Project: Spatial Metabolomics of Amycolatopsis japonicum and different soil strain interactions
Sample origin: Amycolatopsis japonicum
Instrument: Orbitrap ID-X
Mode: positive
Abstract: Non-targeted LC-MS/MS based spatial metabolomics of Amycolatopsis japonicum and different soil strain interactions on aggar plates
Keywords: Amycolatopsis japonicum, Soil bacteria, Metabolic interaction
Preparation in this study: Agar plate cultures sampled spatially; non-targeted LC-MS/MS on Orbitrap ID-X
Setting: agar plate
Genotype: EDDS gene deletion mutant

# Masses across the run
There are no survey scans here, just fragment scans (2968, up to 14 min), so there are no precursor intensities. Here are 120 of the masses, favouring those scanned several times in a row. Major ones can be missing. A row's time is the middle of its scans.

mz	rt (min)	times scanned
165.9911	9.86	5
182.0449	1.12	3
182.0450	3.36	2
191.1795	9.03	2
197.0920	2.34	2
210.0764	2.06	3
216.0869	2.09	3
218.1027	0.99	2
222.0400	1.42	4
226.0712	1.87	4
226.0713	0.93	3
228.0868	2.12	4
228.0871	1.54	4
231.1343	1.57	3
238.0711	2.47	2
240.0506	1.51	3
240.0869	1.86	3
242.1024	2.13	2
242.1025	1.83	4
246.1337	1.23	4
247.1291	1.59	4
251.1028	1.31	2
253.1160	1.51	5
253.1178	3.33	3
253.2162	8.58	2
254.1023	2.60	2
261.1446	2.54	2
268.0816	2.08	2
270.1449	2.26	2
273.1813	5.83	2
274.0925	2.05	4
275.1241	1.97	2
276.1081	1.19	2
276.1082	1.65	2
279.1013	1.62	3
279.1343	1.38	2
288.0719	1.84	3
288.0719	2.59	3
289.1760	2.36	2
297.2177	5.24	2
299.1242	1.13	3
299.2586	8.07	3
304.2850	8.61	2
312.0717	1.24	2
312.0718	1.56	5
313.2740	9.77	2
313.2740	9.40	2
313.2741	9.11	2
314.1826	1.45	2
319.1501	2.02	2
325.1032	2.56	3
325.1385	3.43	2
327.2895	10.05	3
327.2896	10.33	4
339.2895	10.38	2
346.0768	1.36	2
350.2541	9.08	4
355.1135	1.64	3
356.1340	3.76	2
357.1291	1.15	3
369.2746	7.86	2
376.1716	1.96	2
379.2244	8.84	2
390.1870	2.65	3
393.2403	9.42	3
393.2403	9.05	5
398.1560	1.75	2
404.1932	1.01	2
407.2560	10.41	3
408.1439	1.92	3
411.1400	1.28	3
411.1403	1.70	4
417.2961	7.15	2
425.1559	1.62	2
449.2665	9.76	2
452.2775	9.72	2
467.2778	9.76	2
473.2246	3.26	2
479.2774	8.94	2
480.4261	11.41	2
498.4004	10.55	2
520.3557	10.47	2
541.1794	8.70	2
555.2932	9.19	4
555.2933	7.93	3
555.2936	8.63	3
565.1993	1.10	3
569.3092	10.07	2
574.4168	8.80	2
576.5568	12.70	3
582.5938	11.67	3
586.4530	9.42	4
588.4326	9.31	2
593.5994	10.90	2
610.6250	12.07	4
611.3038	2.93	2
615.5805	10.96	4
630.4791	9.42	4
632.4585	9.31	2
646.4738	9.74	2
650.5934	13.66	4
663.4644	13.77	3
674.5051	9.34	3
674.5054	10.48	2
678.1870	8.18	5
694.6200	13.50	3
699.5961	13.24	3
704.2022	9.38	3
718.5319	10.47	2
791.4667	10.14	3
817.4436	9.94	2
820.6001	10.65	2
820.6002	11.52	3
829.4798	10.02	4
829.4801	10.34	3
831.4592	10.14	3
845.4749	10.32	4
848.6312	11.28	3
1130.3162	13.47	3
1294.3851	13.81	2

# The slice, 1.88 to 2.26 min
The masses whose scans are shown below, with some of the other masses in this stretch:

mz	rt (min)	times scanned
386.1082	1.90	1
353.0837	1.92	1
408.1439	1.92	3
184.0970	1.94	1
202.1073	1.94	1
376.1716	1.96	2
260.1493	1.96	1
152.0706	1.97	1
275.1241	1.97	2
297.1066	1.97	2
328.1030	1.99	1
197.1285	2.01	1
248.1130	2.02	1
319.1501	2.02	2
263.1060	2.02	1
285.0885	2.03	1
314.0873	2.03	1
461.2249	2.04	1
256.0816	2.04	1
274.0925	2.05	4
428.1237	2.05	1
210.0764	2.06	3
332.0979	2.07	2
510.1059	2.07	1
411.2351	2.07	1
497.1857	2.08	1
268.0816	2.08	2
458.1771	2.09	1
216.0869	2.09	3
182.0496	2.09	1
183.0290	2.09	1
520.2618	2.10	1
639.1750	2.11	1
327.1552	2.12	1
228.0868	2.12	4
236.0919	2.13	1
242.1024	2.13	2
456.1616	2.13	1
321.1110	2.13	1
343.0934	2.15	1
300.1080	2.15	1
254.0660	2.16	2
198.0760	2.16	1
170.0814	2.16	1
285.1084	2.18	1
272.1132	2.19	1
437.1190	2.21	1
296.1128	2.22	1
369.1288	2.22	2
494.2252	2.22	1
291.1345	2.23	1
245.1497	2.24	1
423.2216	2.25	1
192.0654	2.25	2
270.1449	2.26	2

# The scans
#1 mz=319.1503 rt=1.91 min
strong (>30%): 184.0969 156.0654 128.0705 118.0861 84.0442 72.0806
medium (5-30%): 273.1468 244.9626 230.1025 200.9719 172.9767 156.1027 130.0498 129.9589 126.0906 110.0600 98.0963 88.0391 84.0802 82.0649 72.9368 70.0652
C13H23N2O7+; most likely C13H22N2O7 as [M+H]+. No structure assigned. Confidence 0.96.
Candidates for C13H22N2O7 [M+H]+, with the chance of each:
CC(NC(CCC(=O)NC(C(=O)O)C(C)C)C(=O)O)C(=O)O (in silico) (18%)
not listed (82%)
Peak formulas, by exact mass:
230.1025: C10H16NO5+
184.0969: C9H14NO3+
156.1027: C8H14NO2+
156.0654: C7H10NO3+
130.0498: C5H8NO3+
128.0705: C6H10NO2+
126.0906: C7H12NO+
118.0861: C5H12NO2+
110.0600: C6H8NO+
98.0963: C6H12N+
88.0391: C3H6NO2+
84.0802: C5H10N+
84.0442: C4H6NO+
82.0649: C5H8N+
72.0806: C4H10N+
70.0652: C4H8N+

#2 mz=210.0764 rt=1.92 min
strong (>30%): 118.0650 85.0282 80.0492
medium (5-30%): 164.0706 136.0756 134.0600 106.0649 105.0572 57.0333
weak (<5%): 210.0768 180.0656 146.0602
Composition C10H12NO4+; not identified further. Confidence 1.00.
Peak formulas, by exact mass:
210.0768: C10H12NO4+ (precursor)
180.0656: C9H10NO3+
164.0706: C9H10NO2+
136.0756: C8H10NO+
134.0600: C8H8NO+
118.0650: C8H8N+
106.0649: C7H8N+
85.0282: C4H5O2+
80.0492: C5H6N+
57.0333: C3H5O+

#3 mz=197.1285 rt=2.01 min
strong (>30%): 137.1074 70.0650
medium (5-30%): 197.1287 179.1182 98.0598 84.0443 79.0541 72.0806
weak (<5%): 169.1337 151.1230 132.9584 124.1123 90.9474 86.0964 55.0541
Composition C10H17N2O2+; not identified further. Confidence 0.99.
Peak formulas, by exact mass:
197.1287: C10H17N2O2+ (precursor)
179.1182: C10H15N2O+
169.1337: C9H17N2O+
137.1074: C8H13N2+
98.0598: C5H8NO+
86.0964: C5H12N+
84.0443: C4H6NO+
79.0541: C6H7+
72.0806: C4H10N+
70.0650: C4H8N+
55.0541: C4H7+

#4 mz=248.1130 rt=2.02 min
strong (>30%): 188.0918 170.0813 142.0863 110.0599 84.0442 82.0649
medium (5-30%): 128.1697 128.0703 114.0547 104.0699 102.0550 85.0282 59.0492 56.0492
C10H18NO6+; most likely C10H17NO6 as [M+H]+. No structure assigned. Confidence 1.00.
Peak formulas, by exact mass:
188.0918: C8H14NO4+
170.0813: C8H12NO3+
142.0863: C7H12NO2+
128.0703: C6H10NO2+
114.0547: C5H8NO2+
110.0599: C6H8NO+
104.0699: C4H10NO2+
102.0550: C4H8NO2+
85.0282: C4H5O2+
84.0442: C4H6NO+
82.0649: C5H8N+
59.0492: C3H7O+
56.0492: C3H6N+

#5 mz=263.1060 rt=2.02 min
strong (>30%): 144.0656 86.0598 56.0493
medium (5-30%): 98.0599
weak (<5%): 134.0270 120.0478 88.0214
Composition C10H19N2O4S+; not identified further. Confidence 0.98. Likely class: Carboxylic acids and derivatives.
Peak formulas, by exact mass:
144.0656: C6H10NO3+
98.0599: C5H8NO+
88.0214: C3H6NS+
86.0598: C4H8NO+
56.0493: C3H6N+

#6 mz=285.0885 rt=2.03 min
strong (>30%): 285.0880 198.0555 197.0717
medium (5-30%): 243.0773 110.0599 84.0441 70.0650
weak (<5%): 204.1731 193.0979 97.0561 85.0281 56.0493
[M+Na]+ of C10H18N2O4S; best candidate, uncertain: 2-acetamido-4-(2-acetamidoethylsulfanyl)butanoic acid, CC(=O)NCCSCCC(NC(C)=O)C(=O)O. Another ion of the same compound would help confirm this. Confidence 0.65.
Peak formulas, by exact mass:
285.0880: C10H18N2NaO4S+ (precursor)
243.0773: C8H16N2NaO3S+
198.0555: C7H13NNaO2S+
197.0717: C7H14N2NaOS+
193.0979: C10H13N2O2+
110.0599: C6H8NO+
85.0281: C4H5O2+
84.0441: C4H6NO+
70.0650: C4H8N+

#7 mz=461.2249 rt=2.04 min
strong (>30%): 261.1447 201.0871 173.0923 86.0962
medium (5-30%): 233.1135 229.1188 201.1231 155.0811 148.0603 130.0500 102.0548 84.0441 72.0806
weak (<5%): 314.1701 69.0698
C19H33N4O9+; most likely C19H32N4O9 as [M+H]+. No structure assigned. Confidence 0.98.
Peak formulas, by exact mass:
314.1701: C14H24N3O5+
261.1447: C11H21N2O5+
233.1135: C9H17N2O5+
229.1188: C10H17N2O4+
201.1231: C9H17N2O3+
201.0871: C8H13N2O4+
173.0923: C7H13N2O3+
155.0811: C7H11N2O2+
148.0603: C5H10NO4+
130.0500: C5H8NO3+
102.0548: C4H8NO2+
86.0962: C5H12N+
84.0441: C4H6NO+
72.0806: C4H10N+
69.0698: C5H9+

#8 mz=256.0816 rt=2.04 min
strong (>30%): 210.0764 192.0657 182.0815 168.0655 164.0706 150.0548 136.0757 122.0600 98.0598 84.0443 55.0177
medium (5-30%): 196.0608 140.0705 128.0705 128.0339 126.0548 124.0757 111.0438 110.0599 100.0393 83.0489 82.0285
C11H14NO6+; most likely C11H13NO6 as [M+H]+. No structure assigned. Confidence 0.82.
Peak formulas, by exact mass:
210.0764: C10H12NO4+
196.0608: C9H10NO4+
192.0657: C10H10NO3+
182.0815: C9H12NO3+
168.0655: C8H10NO3+
164.0706: C9H10NO2+
150.0548: C8H8NO2+
140.0705: C7H10NO2+
136.0757: C8H10NO+
128.0705: C6H10NO2+
128.0339: C5H6NO3+
126.0548: C6H8NO2+
124.0757: C7H10NO+
122.0600: C7H8NO+
111.0438: C6H7O2+
110.0599: C6H8NO+
100.0393: C4H6NO2+
98.0598: C5H8NO+
84.0443: C4H6NO+
83.0489: C5H7O+
82.0285: C4H4NO+
55.0177: C3H3O+

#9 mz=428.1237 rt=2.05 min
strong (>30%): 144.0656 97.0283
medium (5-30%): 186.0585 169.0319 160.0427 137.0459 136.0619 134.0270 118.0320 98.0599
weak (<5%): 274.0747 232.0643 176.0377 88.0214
C16H22N5O7S+; most likely C16H21N5O7S as [M+H]+. No structure assigned. Confidence 0.97.
Candidates for C16H21N5O7S [M+H]+, with the chance of each:
CC(=O)NC(CCSCC1OC(n2cnc3c(O)ncnc32)C(O)C1O)C(=O)O (in silico) (22%)
not listed (78%)
Peak formulas, by exact mass:
186.0585: C8H12NO2S+
169.0319: C8H9O2S+
160.0427: C6H10NO2S+
144.0656: C6H10NO3+
137.0459: C5H5N4O+
136.0619: C5H6N5+
134.0270: C4H8NO2S+
118.0320: C4H8NOS+
98.0599: C5H8NO+
97.0283: C5H5O2+

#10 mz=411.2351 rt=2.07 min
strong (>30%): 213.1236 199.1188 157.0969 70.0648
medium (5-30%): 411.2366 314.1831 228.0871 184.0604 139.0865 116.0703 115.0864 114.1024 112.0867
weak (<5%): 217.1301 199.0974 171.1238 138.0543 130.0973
C18H31N6O5+; most likely C18H30N6O5 as [M+H]+. No structure assigned. Confidence 0.99.
Candidates for C18H30N6O5 [M+H]+, with the chance of each:
CC(=O)NC(CCCNC(=N)N)C(=O)N1CCCC1C(=O)N1CCCC1C(=O)O (in silico) (16%)
not listed (84%)
Peak formulas, by exact mass:
411.2366: C18H31N6O5+ (precursor)
228.0871: C10H14NO5+
213.1236: C10H17N2O3+
199.1188: C8H15N4O2+
184.0604: C8H10NO4+
157.0969: C7H13N2O2+
139.0865: C7H11N2O+
138.0543: C7H8NO2+
130.0973: C5H12N3O+
116.0703: C5H10NO2+
115.0864: C5H11N2O+
114.1024: C5H12N3+
112.0867: C5H10N3+
70.0648: C4H8N+

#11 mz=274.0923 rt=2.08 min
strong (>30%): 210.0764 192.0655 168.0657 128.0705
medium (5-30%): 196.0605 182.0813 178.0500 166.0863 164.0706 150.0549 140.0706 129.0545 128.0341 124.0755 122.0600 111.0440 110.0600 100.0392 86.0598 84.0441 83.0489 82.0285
C11H16NO7+; most likely C11H15NO7 as [M+H]+. No structure assigned. Confidence 0.76.
Peak formulas, by exact mass:
210.0764: C10H12NO4+
196.0605: C9H10NO4+
192.0655: C10H10NO3+
182.0813: C9H12NO3+
178.0500: C9H8NO3+
168.0657: C8H10NO3+
166.0863: C9H12NO2+
164.0706: C9H10NO2+
150.0549: C8H8NO2+
140.0706: C7H10NO2+
129.0545: C6H9O3+
128.0705: C6H10NO2+
128.0341: C5H6NO3+
124.0755: C7H10NO+
122.0600: C7H8NO+
111.0440: C6H7O2+
110.0600: C6H8NO+
100.0392: C4H6NO2+
86.0598: C4H8NO+
84.0441: C4H6NO+
83.0489: C5H7O+
82.0285: C4H4NO+

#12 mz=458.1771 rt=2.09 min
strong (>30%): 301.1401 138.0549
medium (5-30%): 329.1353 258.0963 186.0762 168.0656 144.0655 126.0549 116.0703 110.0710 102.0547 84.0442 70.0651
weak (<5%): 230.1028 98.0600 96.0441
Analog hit: (anNAM)-Ae | CC(=O)NC1C2OCC(O2)C(O)C1OC(C)C(=O)NC(C)C(=O)NC(CCC(=O)O)C(=O)O | [M+H]+ | delta -18.0106 | -H2O. (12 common, 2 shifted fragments) That gives C19H28N3O10+. Suggests water lost: an anhydro form, or an in-source dehydration ion of the same compound. The scaffold is a hypothesis.
Peak formulas, by exact mass:
301.1401: C13H21N2O6+
258.0963: C11H16NO6+
230.1028: C10H16NO5+
186.0762: C8H12NO4+
168.0656: C8H10NO3+
144.0655: C6H10NO3+
138.0549: C7H8NO2+
126.0549: C6H8NO2+
116.0703: C5H10NO2+
102.0547: C4H8NO2+
98.0600: C5H8NO+
84.0442: C4H6NO+

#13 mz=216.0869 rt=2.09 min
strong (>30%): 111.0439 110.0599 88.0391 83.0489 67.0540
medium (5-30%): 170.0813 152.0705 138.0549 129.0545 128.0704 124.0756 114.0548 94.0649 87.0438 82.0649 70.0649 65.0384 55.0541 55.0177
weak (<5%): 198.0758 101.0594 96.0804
C9H14NO5+; most likely C9H13NO5 as [M+H]+. No structure assigned. Confidence 0.95.
Peak formulas, by exact mass:
198.0758: C9H12NO4+
170.0813: C8H12NO3+
152.0705: C8H10NO2+
138.0549: C7H8NO2+
129.0545: C6H9O3+
128.0704: C6H10NO2+
124.0756: C7H10NO+
114.0548: C5H8NO2+
111.0439: C6H7O2+
110.0599: C6H8NO+
101.0594: C5H9O2+
96.0804: C6H10N+
94.0649: C6H8N+
88.0391: C3H6NO2+
87.0438: C4H7O2+
83.0489: C5H7O+
82.0649: C5H8N+
70.0649: C4H8N+
67.0540: C5H7+
65.0384: C5H5+
55.0541: C4H7+
55.0177: C3H3O+

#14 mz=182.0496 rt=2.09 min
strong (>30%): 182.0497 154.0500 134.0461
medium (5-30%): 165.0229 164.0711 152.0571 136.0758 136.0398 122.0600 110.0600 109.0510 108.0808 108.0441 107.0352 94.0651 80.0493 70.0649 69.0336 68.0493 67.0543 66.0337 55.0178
[M+H]+ of C6H7N5S; best candidate, uncertain: 6-Methylthioguanine, CSc1nc(N)nc2[nH]cnc12. Confidence 0.58.
Candidates for C6H7N5S [M+H]+, with the chance of each:
6-Methylthioguanine, CSc1nc(N)nc2[nH]cnc12 (58%)
not listed (42%)
Peak formulas, by exact mass:
182.0497: C6H8N5S+ (precursor)
165.0229: C6H5N4S+
134.0461: C5H4N5+
109.0510: C4H5N4+
107.0352: C4H3N4+
68.0493: C4H6N+
66.0337: C4H4N+

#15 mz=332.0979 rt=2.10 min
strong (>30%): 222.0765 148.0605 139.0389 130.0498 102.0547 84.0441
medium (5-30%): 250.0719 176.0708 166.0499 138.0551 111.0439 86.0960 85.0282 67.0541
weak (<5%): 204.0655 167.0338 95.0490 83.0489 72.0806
Composition C13H18NO9+; not identified further. Confidence 1.00. Likely class: Carboxylic acids and derivatives.
Peak formulas, by exact mass:
222.0765: C11H12NO4+
176.0708: C10H10NO2+
166.0499: C8H8NO3+
148.0605: C5H10NO4+
139.0389: C7H7O3+
138.0551: C7H8NO2+
130.0498: C5H8NO3+
111.0439: C6H7O2+
102.0547: C4H8NO2+
86.0960: C5H12N+
85.0282: C4H5O2+
84.0441: C4H6NO+
67.0541: C5H7+

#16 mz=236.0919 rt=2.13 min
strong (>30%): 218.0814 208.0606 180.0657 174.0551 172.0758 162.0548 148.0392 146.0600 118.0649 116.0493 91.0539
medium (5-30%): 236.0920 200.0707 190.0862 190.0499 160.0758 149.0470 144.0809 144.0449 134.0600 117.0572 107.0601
C12H14NO4+; most likely C12H13NO4 as [M+H]+. No structure assigned. Confidence 0.84.
Candidates for C12H13NO4 [M+H]+, with the chance of each:
O=C1C=C2C3C4ON5C3CCC5C2(CC4O)O1 (8%)
4-(3-oxo-4H-1,4-benzoxazin-6-yl)butanoic acid, O=C(O)CCCc1ccc2c(c1)NC(=O)CO2 (4%)
not listed (88%)
Peak formulas, by exact mass:
236.0920: C12H14NO4+ (precursor)
218.0814: C12H12NO3+
208.0606: C10H10NO4+
200.0707: C12H10NO2+
190.0862: C11H12NO2+
190.0499: C10H8NO3+
180.0657: C9H10NO3+
174.0551: C10H8NO2+
172.0758: C11H10NO+
162.0548: C9H8NO2+
160.0758: C10H10NO+
149.0470: C8H7NO2+•
148.0392: C8H6NO2+
146.0600: C9H8NO+
144.0809: C10H10N+
144.0449: C9H6NO+
134.0600: C8H8NO+
118.0649: C8H8N+
117.0572: C8H7N+•
116.0493: C8H6N+
91.0539: C7H7+

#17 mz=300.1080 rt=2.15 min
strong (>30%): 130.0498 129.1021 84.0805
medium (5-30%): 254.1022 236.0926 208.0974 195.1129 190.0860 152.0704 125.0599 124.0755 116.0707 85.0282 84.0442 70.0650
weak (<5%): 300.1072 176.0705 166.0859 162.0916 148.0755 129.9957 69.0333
Tentative composition C13H18NO7+. Confidence 0.81.
Peak formulas, by exact mass:
300.1072: C13H18NO7+ (precursor)
254.1022: C12H16NO5+
208.0974: C11H14NO3+
190.0860: C11H12NO2+
176.0705: C10H10NO2+
166.0859: C9H12NO2+
162.0916: C10H12NO+
152.0704: C8H10NO2+
148.0755: C9H10NO+
130.0498: C5H8NO3+
125.0599: C7H9O2+
124.0755: C7H10NO+
116.0707: C5H10NO2+
85.0282: C4H5O2+
84.0805: C5H10N+
84.0442: C4H6NO+
70.0650: C4H8N+
69.0333: C4H5O+

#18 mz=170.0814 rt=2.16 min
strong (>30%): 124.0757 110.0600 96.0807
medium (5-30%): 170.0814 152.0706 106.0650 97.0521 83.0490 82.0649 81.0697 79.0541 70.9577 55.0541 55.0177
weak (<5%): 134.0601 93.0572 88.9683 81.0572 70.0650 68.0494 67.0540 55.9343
Composition C8H12NO3+; not identified further. Possibly formed in the source. Confidence 0.99.
Peak formulas, by exact mass:
170.0814: C8H12NO3+ (precursor)
152.0706: C8H10NO2+
124.0757: C7H10NO+
110.0600: C6H8NO+
106.0650: C7H8N+
96.0807: C6H10N+
83.0490: C5H7O+
82.0649: C5H8N+
81.0697: C6H9+
79.0541: C6H7+
70.0650: C4H8N+
68.0494: C4H6N+
55.0541: C4H7+
55.0177: C3H3O+

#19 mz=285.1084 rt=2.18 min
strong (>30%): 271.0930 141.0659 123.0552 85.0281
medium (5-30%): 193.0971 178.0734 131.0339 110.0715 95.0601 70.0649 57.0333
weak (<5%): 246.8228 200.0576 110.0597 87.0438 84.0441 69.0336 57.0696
Composition C12H17N2O6+; not identified further. Another ion of the same compound would help confirm this. Confidence 0.93.
Peak formulas, by exact mass:
271.0930: C11H15N2O6+
193.0971: C10H13N2O2+
141.0659: C6H9N2O2+
131.0339: C5H7O4+
123.0552: C6H7N2O+
110.0597: C6H8NO+
95.0601: C5H7N2+
87.0438: C4H7O2+
85.0281: C4H5O2+
84.0441: C4H6NO+
70.0649: C4H8N+
69.0336: C4H5O+
57.0696: C4H9+
57.0333: C3H5O+

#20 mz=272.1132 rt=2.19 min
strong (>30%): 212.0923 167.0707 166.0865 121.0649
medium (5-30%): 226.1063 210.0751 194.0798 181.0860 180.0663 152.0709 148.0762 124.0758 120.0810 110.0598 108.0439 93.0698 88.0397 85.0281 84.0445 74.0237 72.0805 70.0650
Composition C12H18NO6+; not identified further. Confidence 0.99.
Peak formulas, by exact mass:
226.1063: C11H16NO4+
212.0923: C10H14NO4+
210.0751: C10H12NO4+
181.0860: C10H13O3+
167.0707: C9H11O3+
166.0865: C9H12NO2+
152.0709: C8H10NO2+
148.0762: C9H10NO+
124.0758: C7H10NO+
121.0649: C8H9O+
120.0810: C8H10N+
110.0598: C6H8NO+
108.0439: C6H6NO+
93.0698: C7H9+
88.0397: C3H6NO2+
85.0281: C4H5O2+
84.0445: C4H6NO+
74.0237: C2H4NO2+
72.0805: C4H10N+
70.0650: C4H8N+

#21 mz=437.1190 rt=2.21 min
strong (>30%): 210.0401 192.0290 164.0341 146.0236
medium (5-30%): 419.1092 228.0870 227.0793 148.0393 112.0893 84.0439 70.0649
Ion C19H21N2O10+; neutral C19H20N2O10, RDBE 11; structure open.
Peak formulas, by exact mass:
419.1092: C19H19N2O9+
228.0870: C10H14NO5+
210.0401: C9H8NO5+
192.0290: C9H6NO4+
164.0341: C8H6NO3+
148.0393: C8H6NO2+
84.0439: C4H6NO+
70.0649: C4H8N+

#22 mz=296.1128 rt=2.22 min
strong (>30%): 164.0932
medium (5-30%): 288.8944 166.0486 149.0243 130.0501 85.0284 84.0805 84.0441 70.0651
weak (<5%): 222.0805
Tentative composition C14H18NO6+. Another ion of the same compound would help confirm this.

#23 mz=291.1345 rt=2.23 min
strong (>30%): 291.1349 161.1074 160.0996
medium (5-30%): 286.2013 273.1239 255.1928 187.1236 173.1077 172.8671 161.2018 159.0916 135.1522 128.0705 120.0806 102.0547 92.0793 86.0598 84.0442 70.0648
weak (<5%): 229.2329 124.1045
Tentative composition C15H19N2O4+. Confidence 0.57.
Peak formulas, by exact mass:
291.1349: C15H19N2O4+ (precursor)
273.1239: C15H17N2O3+
187.1236: C12H15N2+
173.1077: C11H13N2+
161.1074: C10H13N2+
160.0996: C10H12N2+•
159.0916: C10H11N2+
128.0705: C6H10NO2+
120.0806: C8H10N+
102.0547: C4H8NO2+
86.0598: C4H8NO+
84.0442: C4H6NO+
70.0648: C4H8N+

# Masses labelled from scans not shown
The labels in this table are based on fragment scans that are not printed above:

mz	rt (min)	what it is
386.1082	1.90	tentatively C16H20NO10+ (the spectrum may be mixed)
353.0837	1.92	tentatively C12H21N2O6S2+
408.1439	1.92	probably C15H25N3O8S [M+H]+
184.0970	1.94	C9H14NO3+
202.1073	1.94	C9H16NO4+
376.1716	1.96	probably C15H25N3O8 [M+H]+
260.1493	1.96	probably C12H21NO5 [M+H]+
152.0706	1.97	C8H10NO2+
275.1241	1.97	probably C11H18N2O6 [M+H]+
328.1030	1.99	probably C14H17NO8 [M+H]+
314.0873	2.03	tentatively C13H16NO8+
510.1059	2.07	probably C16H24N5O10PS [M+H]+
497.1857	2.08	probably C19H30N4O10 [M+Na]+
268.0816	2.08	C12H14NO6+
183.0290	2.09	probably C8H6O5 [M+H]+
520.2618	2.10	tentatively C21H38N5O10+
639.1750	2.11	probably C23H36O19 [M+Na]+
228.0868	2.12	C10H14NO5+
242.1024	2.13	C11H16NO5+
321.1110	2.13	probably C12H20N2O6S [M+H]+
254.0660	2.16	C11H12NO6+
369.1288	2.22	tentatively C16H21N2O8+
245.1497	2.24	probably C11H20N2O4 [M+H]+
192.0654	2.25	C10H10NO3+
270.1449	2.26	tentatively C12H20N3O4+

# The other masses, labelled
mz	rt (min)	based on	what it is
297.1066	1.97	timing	probably [M+Na]+ of the molecule that gives 275.1241 (C11H18N2O6)
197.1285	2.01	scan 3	C10H17N2O2+
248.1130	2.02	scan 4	probably C10H17NO6 [M+H]+
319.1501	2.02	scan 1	probably C13H22N2O7 [M+H]+
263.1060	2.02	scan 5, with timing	probably [M+H]+ of the molecule that gives 285.0885 (C10H18N2O4S)
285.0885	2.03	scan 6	tentatively 2-acetamido-4-(2-acetamidoethylsulfanyl)butanoic acid, C10H18N2O4S [M+Na]+
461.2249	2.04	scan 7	probably C19H32N4O9 [M+H]+
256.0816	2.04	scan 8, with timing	probably [M+H-H2O]+ of the molecule that gives 274.0925 (C11H15NO7)
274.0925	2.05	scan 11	probably C11H15NO7 [M+H]+
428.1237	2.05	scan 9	probably C16H21N5O7S [M+H]+
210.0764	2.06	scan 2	C10H12NO4+
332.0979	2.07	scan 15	C13H18NO9+
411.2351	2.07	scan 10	probably C18H30N6O5 [M+H]+
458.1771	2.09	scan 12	C19H28N3O10+
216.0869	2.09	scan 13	probably C9H13NO5 [M+H]+
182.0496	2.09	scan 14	tentatively 6-Methylthioguanine, C6H7N5S [M+H]+
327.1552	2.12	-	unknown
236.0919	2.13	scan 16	probably C12H13NO4 [M+H]+
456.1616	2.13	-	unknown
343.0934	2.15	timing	probably [M+Na]+ of the molecule that gives 321.1110 (C12H20N2O6S)
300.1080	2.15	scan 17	tentatively C13H18NO7+
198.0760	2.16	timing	probably [M+H-H2O]+ of the molecule that gives 216.0869 (C9H13NO5)
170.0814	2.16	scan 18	C8H12NO3+
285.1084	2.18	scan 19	probably C12H17N2O6+
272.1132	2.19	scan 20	C12H18NO6+
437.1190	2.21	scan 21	C19H21N2O10+
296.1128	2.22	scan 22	tentatively C14H18NO6+
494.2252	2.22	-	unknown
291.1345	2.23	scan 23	tentatively C15H19N2O4+
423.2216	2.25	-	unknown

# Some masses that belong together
- At 1.97 min, 2 masses probably come from one molecule, C11H18N2O6: 275.1241 [M+H]+ and 297.1066 [M+Na]+.
- At 2.03 min, 2 masses probably come from one molecule, tentatively 2-acetamido-4-(2-acetamidoethylsulfanyl)butanoic acid (C10H18N2O4S): 285.0885 [M+Na]+ and 263.1060 [M+H]+.
- At 2.05 min, 2 masses probably come from one molecule, C11H15NO7: 274.0925 [M+H]+ and 256.0816 [M+H-H2O]+.
- At 2.09 min, 2 masses probably come from one molecule, C9H13NO5: 216.0869 [M+H]+ and 198.0760 [M+H-H2O]+.
- At 2.13 min, 2 masses probably come from one molecule, C12H20N2O6S: 321.1110 [M+H]+ and 343.0934 [M+Na]+.